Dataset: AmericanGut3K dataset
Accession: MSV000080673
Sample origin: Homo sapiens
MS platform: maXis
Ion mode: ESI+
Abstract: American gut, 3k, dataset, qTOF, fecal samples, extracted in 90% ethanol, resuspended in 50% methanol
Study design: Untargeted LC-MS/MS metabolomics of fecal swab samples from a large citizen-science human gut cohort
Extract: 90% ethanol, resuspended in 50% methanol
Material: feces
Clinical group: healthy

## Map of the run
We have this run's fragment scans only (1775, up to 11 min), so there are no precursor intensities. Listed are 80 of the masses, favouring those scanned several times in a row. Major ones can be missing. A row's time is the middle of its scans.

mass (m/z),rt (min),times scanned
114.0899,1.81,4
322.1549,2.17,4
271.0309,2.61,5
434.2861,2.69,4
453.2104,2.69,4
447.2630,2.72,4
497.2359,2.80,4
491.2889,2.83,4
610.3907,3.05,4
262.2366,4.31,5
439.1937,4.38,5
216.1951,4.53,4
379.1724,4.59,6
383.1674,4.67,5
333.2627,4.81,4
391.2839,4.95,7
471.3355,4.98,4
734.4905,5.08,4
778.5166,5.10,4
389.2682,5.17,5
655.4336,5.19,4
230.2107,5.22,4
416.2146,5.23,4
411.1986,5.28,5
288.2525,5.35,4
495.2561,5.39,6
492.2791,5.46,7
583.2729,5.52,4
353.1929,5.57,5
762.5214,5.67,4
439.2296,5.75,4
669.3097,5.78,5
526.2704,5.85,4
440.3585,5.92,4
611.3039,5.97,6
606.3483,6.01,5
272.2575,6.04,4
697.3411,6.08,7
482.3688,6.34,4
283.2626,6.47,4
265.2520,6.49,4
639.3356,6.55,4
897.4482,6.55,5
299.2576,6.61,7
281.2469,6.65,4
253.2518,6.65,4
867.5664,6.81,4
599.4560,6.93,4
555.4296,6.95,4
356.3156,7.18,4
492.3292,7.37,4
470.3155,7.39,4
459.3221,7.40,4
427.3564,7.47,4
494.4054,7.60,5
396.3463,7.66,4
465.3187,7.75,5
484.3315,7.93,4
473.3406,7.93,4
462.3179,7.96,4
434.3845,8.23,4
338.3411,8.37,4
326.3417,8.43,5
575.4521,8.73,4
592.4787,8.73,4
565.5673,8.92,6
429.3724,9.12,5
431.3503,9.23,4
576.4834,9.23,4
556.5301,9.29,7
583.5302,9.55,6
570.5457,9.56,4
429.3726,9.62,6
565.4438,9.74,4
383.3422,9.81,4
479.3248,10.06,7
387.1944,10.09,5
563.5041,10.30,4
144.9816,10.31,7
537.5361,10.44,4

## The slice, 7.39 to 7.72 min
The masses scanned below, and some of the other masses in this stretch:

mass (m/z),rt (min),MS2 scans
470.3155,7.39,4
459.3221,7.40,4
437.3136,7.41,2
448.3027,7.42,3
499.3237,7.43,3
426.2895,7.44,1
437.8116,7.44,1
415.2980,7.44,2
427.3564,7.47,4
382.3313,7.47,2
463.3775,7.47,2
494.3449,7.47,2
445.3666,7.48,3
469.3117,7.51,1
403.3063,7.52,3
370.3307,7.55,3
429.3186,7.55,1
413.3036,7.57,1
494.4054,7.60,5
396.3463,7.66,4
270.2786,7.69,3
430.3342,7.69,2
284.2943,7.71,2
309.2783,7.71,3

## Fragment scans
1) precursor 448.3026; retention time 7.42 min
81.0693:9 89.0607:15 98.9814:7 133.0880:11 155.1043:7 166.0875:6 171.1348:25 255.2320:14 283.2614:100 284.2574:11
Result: Tentative composition C26H42NO5+. A better scan would help confirm this. Estimated probability 0.83.
Peaks: 284.2574 = C17H34NO2+ (C9H8O3 lost); 283.2614 = C18H35O2+ (C8H7NO3 lost); 255.2320 = C16H31O2+ (C10H11NO3 lost); 81.0693 = C6H9+

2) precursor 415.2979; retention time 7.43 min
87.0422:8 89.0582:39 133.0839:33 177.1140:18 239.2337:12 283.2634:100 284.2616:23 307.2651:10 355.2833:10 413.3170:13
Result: No annotation.

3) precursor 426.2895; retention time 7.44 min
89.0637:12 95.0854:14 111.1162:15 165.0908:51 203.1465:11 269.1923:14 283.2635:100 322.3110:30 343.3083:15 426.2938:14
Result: By mass alone: 111.1162 C8H15+, 95.0854 C7H11+.

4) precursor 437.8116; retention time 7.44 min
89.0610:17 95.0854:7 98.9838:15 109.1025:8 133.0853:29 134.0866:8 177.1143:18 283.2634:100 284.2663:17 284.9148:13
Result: By mass alone: 95.0854 C7H11+.

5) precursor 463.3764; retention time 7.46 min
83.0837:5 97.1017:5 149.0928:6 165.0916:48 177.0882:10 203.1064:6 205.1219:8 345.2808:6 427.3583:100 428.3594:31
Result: [M+H]+ of C29H50O4; a weak lead is Cc1c(C)c2c(c(C)c1O)CCC(C)(CCCC(C)CCCC(C)(O)CCCC(C)(C)O)O2 or something close to it. Estimated probability 0.51. Likely class: Prenol lipids.
Peaks: 427.3583 = C29H47O2+ (2 H2O lost); 205.1219 = C13H17O2+; 203.1064 = C13H15O2+; 165.0916 = C10H13O2+; 97.1017 = C7H13+
Ranked candidates for C29H50O4 [M+H]+: Cc1c(C)c2c(c(C)c1O)CCC(C)(CCCC(C)CCCC(C)(O)CCCC(C)(C)O)O2 (37%); CC1=C(C)C(=O)C(CCC(C)(O)CCCC(C)CCCC(C)CCCC(C)(C)O)=C(C)C1=O (10%); Cc1c(C)c2c(c(C)c1O)CCC(C)(CCCC(C)CC(O)CC(C)CCCC(C)(C)O)O2 (9%); Cc1c(C)c2c(c(C)c1O)CC(O)C(C)(CCCC(C)CCCC(C)CCCC(C)CO)O2 (in silico) (4%); other (40%)

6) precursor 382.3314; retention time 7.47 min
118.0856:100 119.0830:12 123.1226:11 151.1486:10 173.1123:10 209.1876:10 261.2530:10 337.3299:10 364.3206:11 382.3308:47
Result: C23H44NO3+; most likely C23H43NO3 as [M+H]+. No structure assigned. Estimated probability 0.91. Likely class: Carboxylic acids and derivatives. A better scan would help confirm this.
Peaks: 382.3308 = C23H44NO3+ (precursor); 364.3206 = C23H42NO2+ (H2O lost); 151.1486 = C11H19+; 118.0856 = C5H12NO2+

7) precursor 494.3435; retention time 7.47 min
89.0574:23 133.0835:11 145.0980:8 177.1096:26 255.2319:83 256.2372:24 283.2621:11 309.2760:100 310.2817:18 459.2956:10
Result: Unassigned.

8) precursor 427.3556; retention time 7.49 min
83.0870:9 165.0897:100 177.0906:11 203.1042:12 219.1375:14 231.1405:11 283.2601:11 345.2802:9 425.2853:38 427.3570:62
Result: Elutes with scan 5, and together they fit one molecule, C29H50O4, as [M+H]+ there and [M+H-2H2O]+ here. The ion is then C29H47O2+.
Peaks: 427.3570 = C29H47O2+ (precursor); 345.2802 = C23H37O2+ (C6H10 lost); 219.1375 = C14H19O2+; 177.0906 = C11H13O2+; 165.0897 = C10H13O2+
Ranked candidates for C29H46O2 [M+H]+: CC(C)=CCCC(C)=CCCC(C)CCCC1(C)CCc2c(C)c(O)c(C)c(C)c2O1 (23%); C=CC(C(C)CCC=C(C)CCCC(C)C)C1(C)CCc2c(C)c(O)c(C)c(C)c2O1 (10%); Cc1c(C)c2c(c(C)c1O)CCC(C)(CCCC(C)CC=CC(C)C=CCC(C)C)O2 (7%); other (60%)

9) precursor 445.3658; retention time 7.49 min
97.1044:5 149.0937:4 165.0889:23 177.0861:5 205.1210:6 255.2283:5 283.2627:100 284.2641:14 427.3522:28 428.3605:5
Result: Ion formula C29H49O3+; adduct and structure open. A better scan would help confirm this. Estimated probability 0.92.
Peaks: 283.2627 = C18H35O2+ (C11H14O lost); 205.1210 = C13H17O2+

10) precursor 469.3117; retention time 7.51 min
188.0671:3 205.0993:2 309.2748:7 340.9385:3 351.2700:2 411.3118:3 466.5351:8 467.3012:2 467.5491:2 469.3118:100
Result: Tentative composition C24H46NaO7+. This ion alone may not settle the call.

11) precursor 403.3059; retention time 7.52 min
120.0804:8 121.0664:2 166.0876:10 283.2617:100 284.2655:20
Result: [M+H]+ of C22H42O6; probably 2-[2-(2-hexadecanoyloxyethoxy)ethoxy]acetic acid, CCCCCCCCCCCCCCCC(=O)OCCOCCOCC(=O)O or a near isomer. Estimated probability 0.72.
Peaks: 283.2617 = C18H35O2+ (C4H8O4 lost)

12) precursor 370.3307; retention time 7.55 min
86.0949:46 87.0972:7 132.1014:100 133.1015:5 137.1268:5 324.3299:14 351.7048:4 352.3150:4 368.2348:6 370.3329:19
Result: Ion formula C22H44NO3+; adduct and structure open. A better scan would help confirm this. Estimated probability 0.98.
Peaks: 370.3329 = C22H44NO3+ (precursor); 133.1015 = C10H13+; 132.1014 = C6H14NO2+

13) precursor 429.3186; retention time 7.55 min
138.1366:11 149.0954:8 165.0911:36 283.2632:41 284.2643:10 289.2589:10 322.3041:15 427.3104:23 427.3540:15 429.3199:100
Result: Tentative composition C24H45O6+. A better scan would help confirm this.

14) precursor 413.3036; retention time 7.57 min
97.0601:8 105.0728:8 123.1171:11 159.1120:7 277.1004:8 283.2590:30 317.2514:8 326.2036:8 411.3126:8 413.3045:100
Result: Tentative composition C27H41O3+. A better scan would help confirm this.

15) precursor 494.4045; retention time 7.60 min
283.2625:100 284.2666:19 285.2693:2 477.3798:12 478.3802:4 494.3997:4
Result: Ion formula C26H56NO7+; adduct and structure open. Much of the strong signal is not assigned to this ion.

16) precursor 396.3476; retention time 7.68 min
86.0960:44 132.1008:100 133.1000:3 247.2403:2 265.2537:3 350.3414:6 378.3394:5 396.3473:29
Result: C24H46NO3+; most likely C24H45NO3 as [M+H]+. No structure assigned. Estimated probability 0.99. Likely class: Carboxylic acids and derivatives.
Peaks: 396.3473 = C24H46NO3+ (precursor); 350.3414 = C23H44NO+ (CH2O2 lost); 132.1008 = C6H14NO2+; 86.0960 = C5H12N+

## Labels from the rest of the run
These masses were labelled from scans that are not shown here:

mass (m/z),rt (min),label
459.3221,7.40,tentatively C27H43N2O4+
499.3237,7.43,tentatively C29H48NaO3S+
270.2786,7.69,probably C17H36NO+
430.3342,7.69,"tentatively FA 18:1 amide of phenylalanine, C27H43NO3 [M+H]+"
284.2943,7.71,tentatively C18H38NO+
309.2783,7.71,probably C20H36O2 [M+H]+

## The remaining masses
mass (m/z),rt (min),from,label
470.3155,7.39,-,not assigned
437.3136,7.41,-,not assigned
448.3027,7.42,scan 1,tentatively C26H42NO5+
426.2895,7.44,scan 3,not assigned
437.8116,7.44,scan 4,not assigned
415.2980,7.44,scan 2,not assigned
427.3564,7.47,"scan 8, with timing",probably [M+H-2H2O]+ of the molecule that gives 463.3775 (C29H50O4)
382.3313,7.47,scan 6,probably C23H43NO3 [M+H]+
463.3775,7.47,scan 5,"tentatively Cc1c(C)c2c(c(C)c1O)CCC(C)(CCCC(C)CCCC(C)(O)CCCC(C)(C)O)O2 or an isomer, C29H50O4 [M+H]+"
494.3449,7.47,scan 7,not assigned
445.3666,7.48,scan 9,probably C29H49O3+
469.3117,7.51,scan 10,tentatively C24H46NaO7+
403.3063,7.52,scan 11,"likely 2-[2-(2-hexadecanoyloxyethoxy)ethoxy]acetic acid or an isomer, C22H42O6 [M+H]+, usually a lab contaminant"
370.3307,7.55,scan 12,probably C22H44NO3+
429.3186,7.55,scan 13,tentatively C24H45O6+
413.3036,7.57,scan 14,tentatively C27H41O3+
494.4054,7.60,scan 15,probably C26H56NO7+ (the spectrum may be mixed)
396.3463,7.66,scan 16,probably C24H45NO3 [M+H]+

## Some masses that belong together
- At 7.47 min, 2 masses probably come from one molecule, tentatively Cc1c(C)c2c(c(C)c1O)CCC(C)(CCCC(C)CCCC(C)(O)CCCC(C)(C)O)O2 or an isomer (C29H50O4): 463.3775 [M+H]+ and 427.3564 [M+H-2H2O]+.